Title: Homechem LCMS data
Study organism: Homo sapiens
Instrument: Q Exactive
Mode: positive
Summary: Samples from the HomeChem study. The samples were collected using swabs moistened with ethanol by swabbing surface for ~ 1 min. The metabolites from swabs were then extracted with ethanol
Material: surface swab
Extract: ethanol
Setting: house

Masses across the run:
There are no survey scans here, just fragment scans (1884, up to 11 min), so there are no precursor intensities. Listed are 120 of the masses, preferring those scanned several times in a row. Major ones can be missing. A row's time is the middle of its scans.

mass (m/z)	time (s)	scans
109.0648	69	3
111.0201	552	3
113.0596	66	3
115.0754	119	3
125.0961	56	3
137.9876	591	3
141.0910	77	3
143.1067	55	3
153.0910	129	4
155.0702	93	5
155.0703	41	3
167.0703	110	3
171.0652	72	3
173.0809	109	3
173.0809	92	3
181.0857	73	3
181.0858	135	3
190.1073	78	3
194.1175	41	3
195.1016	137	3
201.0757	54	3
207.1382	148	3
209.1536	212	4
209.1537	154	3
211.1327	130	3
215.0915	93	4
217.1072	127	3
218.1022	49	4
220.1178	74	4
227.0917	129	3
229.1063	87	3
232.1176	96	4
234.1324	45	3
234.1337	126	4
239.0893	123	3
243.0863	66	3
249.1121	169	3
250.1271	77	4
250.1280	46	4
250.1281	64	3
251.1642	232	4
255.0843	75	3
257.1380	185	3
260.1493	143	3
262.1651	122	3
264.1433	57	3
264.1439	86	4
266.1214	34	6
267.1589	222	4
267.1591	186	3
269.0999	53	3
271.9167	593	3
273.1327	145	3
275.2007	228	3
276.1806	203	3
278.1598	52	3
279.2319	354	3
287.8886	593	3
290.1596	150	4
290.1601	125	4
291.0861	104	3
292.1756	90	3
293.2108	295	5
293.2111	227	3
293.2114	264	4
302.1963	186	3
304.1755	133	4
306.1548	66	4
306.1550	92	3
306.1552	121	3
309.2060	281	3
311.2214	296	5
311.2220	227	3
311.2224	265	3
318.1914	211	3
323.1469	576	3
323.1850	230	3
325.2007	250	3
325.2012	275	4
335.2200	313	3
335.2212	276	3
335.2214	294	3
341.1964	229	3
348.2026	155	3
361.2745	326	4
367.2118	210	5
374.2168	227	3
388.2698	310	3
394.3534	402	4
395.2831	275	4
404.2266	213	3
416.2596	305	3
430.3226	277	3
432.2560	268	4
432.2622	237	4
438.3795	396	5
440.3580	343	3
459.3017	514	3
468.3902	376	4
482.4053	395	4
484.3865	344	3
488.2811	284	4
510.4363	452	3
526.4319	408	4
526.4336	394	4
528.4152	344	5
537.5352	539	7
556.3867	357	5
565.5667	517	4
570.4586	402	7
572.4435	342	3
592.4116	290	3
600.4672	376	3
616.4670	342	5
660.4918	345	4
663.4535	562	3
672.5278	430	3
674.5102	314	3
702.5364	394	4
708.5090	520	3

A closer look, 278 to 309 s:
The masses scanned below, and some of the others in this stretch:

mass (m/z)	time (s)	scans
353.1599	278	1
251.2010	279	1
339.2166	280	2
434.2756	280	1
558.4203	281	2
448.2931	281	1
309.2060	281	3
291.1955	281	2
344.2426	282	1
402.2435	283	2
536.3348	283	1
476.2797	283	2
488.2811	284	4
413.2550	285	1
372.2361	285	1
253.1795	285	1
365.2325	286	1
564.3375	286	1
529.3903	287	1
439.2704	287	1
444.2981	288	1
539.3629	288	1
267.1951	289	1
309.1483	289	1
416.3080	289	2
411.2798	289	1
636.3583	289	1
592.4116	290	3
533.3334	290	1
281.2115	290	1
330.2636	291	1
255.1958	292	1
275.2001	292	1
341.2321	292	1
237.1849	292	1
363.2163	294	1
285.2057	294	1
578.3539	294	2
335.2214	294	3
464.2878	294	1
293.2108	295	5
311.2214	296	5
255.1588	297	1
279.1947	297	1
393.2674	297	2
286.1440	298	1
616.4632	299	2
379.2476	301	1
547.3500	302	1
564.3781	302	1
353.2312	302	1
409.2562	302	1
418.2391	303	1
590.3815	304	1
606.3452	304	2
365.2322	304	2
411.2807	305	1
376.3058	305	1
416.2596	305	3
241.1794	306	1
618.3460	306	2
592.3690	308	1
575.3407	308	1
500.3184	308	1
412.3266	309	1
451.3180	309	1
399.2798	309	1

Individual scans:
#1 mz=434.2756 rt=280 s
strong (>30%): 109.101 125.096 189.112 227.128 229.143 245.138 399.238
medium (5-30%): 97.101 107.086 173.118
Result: Likely formula C21H36O8 ([M+NH4]+, ion C21H40NO8+).
Peak assignments:
399.238: C21H35O7+
245.138: C12H21O5+
229.143: C12H21O4+
227.128: C12H19O4+
189.112: C9H17O4+
173.118: C9H17O3+
125.096: C8H13O+
109.101: C8H13+
107.086: C8H11+
97.101: C7H13+

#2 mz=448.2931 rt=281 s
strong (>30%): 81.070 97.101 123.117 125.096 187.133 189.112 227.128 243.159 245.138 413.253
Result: Tentative composition C22H42NO8+.
Peak assignments:
413.253: C22H37O7+
245.138: C12H21O5+
243.159: C13H23O4+
227.128: C12H19O4+
189.112: C9H17O4+
187.133: C10H19O3+
125.096: C8H13O+
123.117: C9H15+
97.101: C7H13+
81.070: C6H9+

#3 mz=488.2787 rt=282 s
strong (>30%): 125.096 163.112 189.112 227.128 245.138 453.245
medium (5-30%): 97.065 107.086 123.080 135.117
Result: Small ions: 163.112 C11H15O+, 135.117 C10H15+, 125.096 C8H13O+, 107.086 C8H11+, 97.065 C6H9O+. Ranked ion formulas (unconfirmed): C23H42N3O6S+ 0.43.

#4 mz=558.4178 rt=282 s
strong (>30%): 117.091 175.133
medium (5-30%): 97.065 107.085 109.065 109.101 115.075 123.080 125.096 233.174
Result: Small ions: 125.096 C8H13O+, 117.091 C6H13O2+, 115.075 C6H11O2+, 109.101 C8H13+, 109.065 C7H9O+, 107.085 C8H11+, 97.065 C6H9O+. Ranked ion formulas (unconfirmed): C31H60NO5S+ 0.10.

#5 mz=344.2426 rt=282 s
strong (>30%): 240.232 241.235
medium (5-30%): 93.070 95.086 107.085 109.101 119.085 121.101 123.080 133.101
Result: Small ions: 133.101 C10H13+, 119.085 C9H11+, 109.101 C8H13+, 107.085 C8H11+, 95.086 C7H11+, 93.070 C7H9+.

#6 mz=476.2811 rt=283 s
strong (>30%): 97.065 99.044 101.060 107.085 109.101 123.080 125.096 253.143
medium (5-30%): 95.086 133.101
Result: Small ions: 133.101 C10H13+, 125.096 C8H13O+, 109.101 C8H13+, 107.085 C8H11+, 101.060 C5H9O2+, 99.044 C5H7O2+, 97.065 C6H9O+, 95.086 C7H11+. Ranked ion formulas (unconfirmed): C30H38NO4+ 0.19.

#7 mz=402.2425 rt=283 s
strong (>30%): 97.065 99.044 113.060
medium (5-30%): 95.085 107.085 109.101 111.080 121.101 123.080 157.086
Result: Ranked ion formulas (unconfirmed): C27H32NO2+ 0.73; C19H36N3O4S+ 0.27. If C27H32NO2+: assigned product ions: 113.060 C6H9O2+, 111.080 C7H11O+, 109.101 C8H13+, 107.085 C8H11+, 99.044 C5H7O2+, 97.065 C6H9O+, 95.085 C7H11+.

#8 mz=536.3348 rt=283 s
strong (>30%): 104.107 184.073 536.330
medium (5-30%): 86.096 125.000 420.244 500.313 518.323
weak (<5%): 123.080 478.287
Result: Tentatively the lipid LPC 18:2;O (C26H50NO8P, [M+H]+).
Peak assignments:
536.330: C26H51NO8P+ precursor
518.323: C26H49NO7P+
500.313: C26H47NO6P+
184.073: C5H15NO4P+
125.000: C2H6O4P+
104.107: C5H14NO+
86.096: C5H12N+

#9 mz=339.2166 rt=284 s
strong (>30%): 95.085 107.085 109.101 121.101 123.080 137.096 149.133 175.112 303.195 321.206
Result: The ion is C19H31O5+.
Peak assignments:
321.206: C19H29O4+
303.195: C19H27O3+
175.112: C12H15O+
149.133: C11H17+
137.096: C9H13O+
109.101: C8H13+
107.085: C8H11+
95.085: C7H11+

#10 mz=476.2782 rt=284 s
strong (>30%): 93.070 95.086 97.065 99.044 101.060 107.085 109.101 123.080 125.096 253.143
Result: Small ions: 125.096 C8H13O+, 109.101 C8H13+, 107.085 C8H11+, 101.060 C5H9O2+, 99.044 C5H7O2+, 97.065 C6H9O+, 95.086 C7H11+, 93.070 C7H9+. Ranked ion formulas (unconfirmed): C23H43NO7P+ 0.32; C30H38NO4+ 0.18.

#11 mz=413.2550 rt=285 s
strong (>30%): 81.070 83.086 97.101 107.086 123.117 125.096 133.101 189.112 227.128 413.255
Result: Tentative composition C22H37O7+.
Peak assignments:
413.255: C22H37O7+ precursor
227.128: C12H19O4+
189.112: C9H17O4+
133.101: C10H13+
125.096: C8H13O+
123.117: C9H15+
107.086: C8H11+
97.101: C7H13+
83.086: C6H11+
81.070: C6H9+

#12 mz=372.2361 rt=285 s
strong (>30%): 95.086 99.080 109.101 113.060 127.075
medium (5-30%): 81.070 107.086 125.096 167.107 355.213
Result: Likely formula C19H30O6 ([M+NH4]+, ion C19H34NO6+).
Peak assignments:
167.107: C10H15O2+
127.075: C7H11O2+
125.096: C8H13O+
113.060: C6H9O2+
109.101: C8H13+
107.086: C8H11+
99.080: C6H11O+
95.086: C7H11+
81.070: C6H9+

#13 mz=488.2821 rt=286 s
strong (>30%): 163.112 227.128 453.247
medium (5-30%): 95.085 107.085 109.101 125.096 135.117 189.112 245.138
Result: Small ions: 163.112 C11H15O+, 135.117 C10H15+, 125.096 C8H13O+, 109.101 C8H13+, 107.085 C8H11+, 95.085 C7H11+. Ranked ion formulas (unconfirmed): C28H42NO4S+ 0.25.

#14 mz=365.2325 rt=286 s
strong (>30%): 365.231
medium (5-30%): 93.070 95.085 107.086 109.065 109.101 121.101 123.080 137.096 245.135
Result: Tentative composition C21H33O5+. This scan alone may not settle the call.
Peak assignments:
365.231: C21H33O5+ precursor
137.096: C9H13O+
109.101: C8H13+
109.065: C7H9O+
107.086: C8H11+
95.085: C7H11+
93.070: C7H9+

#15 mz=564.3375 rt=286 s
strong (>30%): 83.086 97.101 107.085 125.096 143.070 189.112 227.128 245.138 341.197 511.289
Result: Tentative composition C27H50NO11+.
Peak assignments:
511.289: C27H43O9+
341.197: C18H29O6+
245.138: C12H21O5+
227.128: C12H19O4+
189.112: C9H17O4+
143.070: C7H11O3+
125.096: C8H13O+
107.085: C8H11+
97.101: C7H13+
83.086: C6H11+

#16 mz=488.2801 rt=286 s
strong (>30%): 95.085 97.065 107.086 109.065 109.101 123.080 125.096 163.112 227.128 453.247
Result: Ranked ion formulas (unconfirmed): C31H38NO4+ 0.76. The first would be C31H37NO4 as [M+H]+. If C31H38NO4+: assigned product ions: 227.128 C12H19O4+, 163.112 C11H15O+, 125.096 C8H13O+, 109.101 C8H13+, 109.065 C7H9O+, 107.086 C8H11+, 97.065 C6H9O+, 95.085 C7H11+.

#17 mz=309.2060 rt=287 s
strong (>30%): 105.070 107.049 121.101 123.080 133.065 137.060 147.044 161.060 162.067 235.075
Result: Tentative composition C18H29O4+.
Peak assignments:
162.067: C10H10O2+•
161.060: C10H9O2+
147.044: C9H7O2+
137.060: C8H9O2+
133.065: C9H9O+
107.049: C7H7O+
105.070: C8H9+

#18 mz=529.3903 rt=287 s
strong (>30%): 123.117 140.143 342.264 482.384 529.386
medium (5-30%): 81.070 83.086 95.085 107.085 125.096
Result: Small ions: 140.143 C9H18N+, 125.096 C8H13O+, 123.117 C9H15+, 107.085 C8H11+, 95.085 C7H11+, 83.086 C6H11+, 81.070 C6H9+.

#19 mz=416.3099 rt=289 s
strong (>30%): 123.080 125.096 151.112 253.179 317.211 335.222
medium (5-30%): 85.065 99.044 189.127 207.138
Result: Small ions: 151.112 C10H15O+, 125.096 C8H13O+, 99.044 C5H7O2+, 85.065 C5H9O+.

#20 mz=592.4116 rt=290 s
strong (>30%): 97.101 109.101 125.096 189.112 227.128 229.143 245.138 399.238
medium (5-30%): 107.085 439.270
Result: Small ions: 125.096 C8H13O+, 109.101 C8H13+, 107.085 C8H11+, 97.101 C7H13+.

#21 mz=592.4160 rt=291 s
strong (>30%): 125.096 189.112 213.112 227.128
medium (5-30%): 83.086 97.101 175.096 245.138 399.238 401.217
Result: Small ions: 125.096 C8H13O+, 97.101 C7H13+, 83.086 C6H11+.

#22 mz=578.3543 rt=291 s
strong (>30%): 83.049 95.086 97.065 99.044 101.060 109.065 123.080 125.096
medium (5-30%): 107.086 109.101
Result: Tentative composition C28H52NO11+.
Peak assignments:
125.096: C8H13O+
109.101: C8H13+
109.065: C7H9O+
107.086: C8H11+
101.060: C5H9O2+
99.044: C5H7O2+
97.065: C6H9O+
95.086: C7H11+
83.049: C5H7O+

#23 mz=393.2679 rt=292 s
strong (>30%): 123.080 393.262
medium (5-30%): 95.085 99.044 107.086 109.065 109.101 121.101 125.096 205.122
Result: Small ions: 125.096 C8H13O+, 109.101 C8H13+, 109.065 C7H9O+, 107.086 C8H11+, 99.044 C5H7O2+, 95.085 C7H11+. Ranked ion formulas (unconfirmed): C20H41O5S+ 0.27.

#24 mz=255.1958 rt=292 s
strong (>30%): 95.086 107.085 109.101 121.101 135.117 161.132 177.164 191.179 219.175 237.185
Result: The ion is C15H27O3+.
Peak assignments:
237.185: C15H25O2+
219.175: C15H23O+
191.179: C14H23+
177.164: C13H21+
161.132: C12H17+
135.117: C10H15+
109.101: C8H13+
107.085: C8H11+
95.086: C7H11+

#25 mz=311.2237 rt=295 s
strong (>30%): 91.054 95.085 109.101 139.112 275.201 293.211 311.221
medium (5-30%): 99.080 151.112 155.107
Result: Small ions: 109.101 C8H13+, 99.080 C6H11O+, 95.085 C7H11+, 91.054 C7H7+. Commonly read as 91.054 (benzyl or tropylium), though other structures fit.

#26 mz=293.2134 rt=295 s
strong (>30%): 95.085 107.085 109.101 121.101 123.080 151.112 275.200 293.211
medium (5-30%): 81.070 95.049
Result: Small ions: 81.070 C6H9+.

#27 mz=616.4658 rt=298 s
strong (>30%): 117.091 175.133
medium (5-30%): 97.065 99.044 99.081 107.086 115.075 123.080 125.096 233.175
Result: Tentatively PPG (10), CC(O)COC(C)COC(C)COC(C)COC(C)COC(C)COC(C)COC(C)COC(C)COC(C)CO (C30H62O11, [M+NH4]+).
Candidates for C30H62O11 [M+NH4]+, with the chance of each:
PPG (10), CC(O)COC(C)COC(C)COC(C)COC(C)COC(C)COC(C)COC(C)COC(C)COC(C)CO, p=0.68
CC(O)COC(C)COC(C)COC(C)COC(C)COCC(C)OCC(C)OCC(C)OCC(C)OCC(C)O, p=0.07
other, p=0.25
Peak assignments:
233.175: C12H25O4+
175.133: C9H19O3+
125.096: C8H13O+
117.091: C6H13O2+
115.075: C6H11O2+
107.086: C8H11+
99.081: C6H11O+
99.044: C5H7O2+
97.065: C6H9O+

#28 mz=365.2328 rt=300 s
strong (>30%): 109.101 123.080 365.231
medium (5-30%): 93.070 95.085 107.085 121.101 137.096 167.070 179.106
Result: The ion is C21H33O5+. This scan alone may not settle the call.
Peak assignments:
365.231: C21H33O5+ precursor
179.106: C11H15O2+
167.070: C9H11O3+
137.096: C9H13O+
109.101: C8H13+
107.085: C8H11+
95.085: C7H11+
93.070: C7H9+

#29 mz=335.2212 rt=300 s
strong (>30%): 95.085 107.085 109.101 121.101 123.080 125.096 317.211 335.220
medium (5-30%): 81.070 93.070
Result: Level 3: related to the [M+H]+ ion of 6-Oxocativic acid, CC1=CC(=O)C2C(C)(C)CCCC2(C)C1CCC(C)CC(=O)O, with +O -H2 (+13.9793 Da). Likely C20H30O4, observed as [M+H]+. Likely change: CH2 oxidized to a carbonyl. The link is tentative.
Peak assignments:
335.220: C20H31O4+ precursor
317.211: C20H29O3+
125.096: C8H13O+
109.101: C8H13+
107.085: C8H11+
95.085: C7H11+
93.070: C7H9+
81.070: C6H9+

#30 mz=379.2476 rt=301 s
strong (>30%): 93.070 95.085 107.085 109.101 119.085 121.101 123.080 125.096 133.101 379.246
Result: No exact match. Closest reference: a known compound, CC1=C(CCC(C)CC(=O)O)C2(C)CCCC(C)(C)C2C(=O)C1 ([M+H]+ 321.2424), shifted by +58.0055 (+C2H2O2). So [M+H]+ of C22H34O5. Treat the relationship as a lead only.
Peak assignments:
379.246: C22H35O5+ precursor
133.101: C10H13+
119.085: C9H11+
109.101: C8H13+
107.085: C8H11+
95.085: C7H11+
93.070: C7H9+

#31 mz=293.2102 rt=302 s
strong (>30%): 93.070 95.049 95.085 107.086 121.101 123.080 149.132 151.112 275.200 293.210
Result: The ion is C18H29O3+.
Peak assignments:
293.210: C18H29O3+ precursor
275.200: C18H27O2+
151.112: C10H15O+
149.132: C11H17+
107.086: C8H11+
95.085: C7H11+
95.049: C6H7O+
93.070: C7H9+

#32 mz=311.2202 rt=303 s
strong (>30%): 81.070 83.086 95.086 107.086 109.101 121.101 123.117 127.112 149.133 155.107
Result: The ion is C18H31O4+.
Peak assignments:
155.107: C9H15O2+
149.133: C11H17+
127.112: C8H15O+
123.117: C9H15+
109.101: C8H13+
107.086: C8H11+
95.086: C7H11+
83.086: C6H11+
81.070: C6H9+

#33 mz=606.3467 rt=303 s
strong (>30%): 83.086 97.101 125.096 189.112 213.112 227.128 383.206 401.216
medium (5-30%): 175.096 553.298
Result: Tentative composition C29H52NO12+.
Peak assignments:
401.216: C20H33O8+
383.206: C20H31O7+
227.128: C12H19O4+
213.112: C11H17O4+
189.112: C9H17O4+
175.096: C8H15O4+
125.096: C8H13O+
97.101: C7H13+
83.086: C6H11+

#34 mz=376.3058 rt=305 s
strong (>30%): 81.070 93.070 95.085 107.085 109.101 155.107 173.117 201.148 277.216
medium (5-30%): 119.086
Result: The ion is C20H42NO5+.
Peak assignments:
277.216: C18H29O2+
201.148: C11H21O3+
173.117: C9H17O3+
155.107: C9H15O2+
119.086: C9H11+
109.101: C8H13+
107.085: C8H11+
95.085: C7H11+
93.070: C7H9+
81.070: C6H9+

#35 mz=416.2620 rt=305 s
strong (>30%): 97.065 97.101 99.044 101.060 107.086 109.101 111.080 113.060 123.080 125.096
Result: Formula C25H37NO2S ([M+H]+), rings plus double bonds: 8. No structure assigned.
Peak assignments:
125.096: C8H13O+
113.060: C6H9O2+
111.080: C7H11O+
109.101: C8H13+
107.086: C8H11+
101.060: C5H9O2+
99.044: C5H7O2+
97.101: C7H13+
97.065: C6H9O+

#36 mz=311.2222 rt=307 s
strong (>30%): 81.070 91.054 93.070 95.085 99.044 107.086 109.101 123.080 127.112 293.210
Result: The ion is C18H31O4+.
Peak assignments:
293.210: C18H29O3+
127.112: C8H15O+
109.101: C8H13+
107.086: C8H11+
99.044: C5H7O2+
95.085: C7H11+
93.070: C7H9+
91.054: C7H7+
81.070: C6H9+

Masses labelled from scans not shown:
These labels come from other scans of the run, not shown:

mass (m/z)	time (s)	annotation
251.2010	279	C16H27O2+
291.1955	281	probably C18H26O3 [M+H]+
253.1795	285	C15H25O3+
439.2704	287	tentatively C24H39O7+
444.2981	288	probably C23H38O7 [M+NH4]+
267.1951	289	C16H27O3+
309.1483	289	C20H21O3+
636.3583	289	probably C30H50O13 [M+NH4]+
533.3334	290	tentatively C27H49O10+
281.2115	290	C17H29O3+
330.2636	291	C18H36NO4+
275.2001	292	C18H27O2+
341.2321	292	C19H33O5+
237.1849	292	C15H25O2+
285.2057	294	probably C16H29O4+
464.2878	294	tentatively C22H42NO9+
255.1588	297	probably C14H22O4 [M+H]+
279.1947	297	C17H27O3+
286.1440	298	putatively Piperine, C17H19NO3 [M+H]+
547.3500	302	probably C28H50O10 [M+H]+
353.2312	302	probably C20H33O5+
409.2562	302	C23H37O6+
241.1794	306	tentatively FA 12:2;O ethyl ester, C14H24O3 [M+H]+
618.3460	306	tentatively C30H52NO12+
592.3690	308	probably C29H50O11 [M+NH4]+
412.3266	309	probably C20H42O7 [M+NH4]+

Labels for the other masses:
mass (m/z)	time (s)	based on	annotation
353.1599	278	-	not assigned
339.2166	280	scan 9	C19H31O5+
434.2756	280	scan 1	probably C21H36O8 [M+NH4]+
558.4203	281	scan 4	not assigned
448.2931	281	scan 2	tentatively C22H42NO8+
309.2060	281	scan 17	tentatively C18H29O4+
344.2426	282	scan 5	not assigned
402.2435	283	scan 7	not assigned
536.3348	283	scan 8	tentatively LPC 18:2;O, C26H50NO8P [M+H]+
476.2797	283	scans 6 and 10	not assigned
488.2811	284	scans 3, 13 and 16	not assigned
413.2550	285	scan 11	tentatively C22H37O7+
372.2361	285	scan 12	probably C19H30O6 [M+NH4]+
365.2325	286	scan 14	tentatively C21H33O5+
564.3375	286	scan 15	tentatively C27H50NO11+
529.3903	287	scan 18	not assigned
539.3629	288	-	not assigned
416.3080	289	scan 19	not assigned
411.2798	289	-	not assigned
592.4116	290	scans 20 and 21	not assigned
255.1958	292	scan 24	C15H27O3+
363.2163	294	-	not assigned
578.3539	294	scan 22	tentatively C28H52NO11+
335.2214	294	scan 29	probably C20H30O4 [M+H]+
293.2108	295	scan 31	C18H29O3+
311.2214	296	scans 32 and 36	C18H31O4+
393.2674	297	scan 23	not assigned
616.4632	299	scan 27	tentatively PPG (10), C30H62O11 [M+NH4]+, usually a lab contaminant
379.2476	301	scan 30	probably C22H34O5 [M+H]+
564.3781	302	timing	probably [M+NH4]+ of the molecule that gives 547.3500 (C28H50O10)
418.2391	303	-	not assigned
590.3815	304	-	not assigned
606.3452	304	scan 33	tentatively C29H52NO12+
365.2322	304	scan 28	probably C21H33O5+
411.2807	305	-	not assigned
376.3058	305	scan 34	C20H42NO5+
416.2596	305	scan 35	probably C25H37NO2S [M+H]+
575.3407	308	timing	probably [M+H]+ of the molecule that gives 592.3690 (C29H50O11)
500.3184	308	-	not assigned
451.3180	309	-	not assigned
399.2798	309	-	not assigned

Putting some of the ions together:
- At 302 s, 2 masses probably come from one molecule, C28H50O10: 547.3500 [M+H]+ and 564.3781 [M+NH4]+.
- At 308 s, 2 masses probably come from one molecule, C29H50O11: 592.3690 [M+NH4]+ and 575.3407 [M+H]+.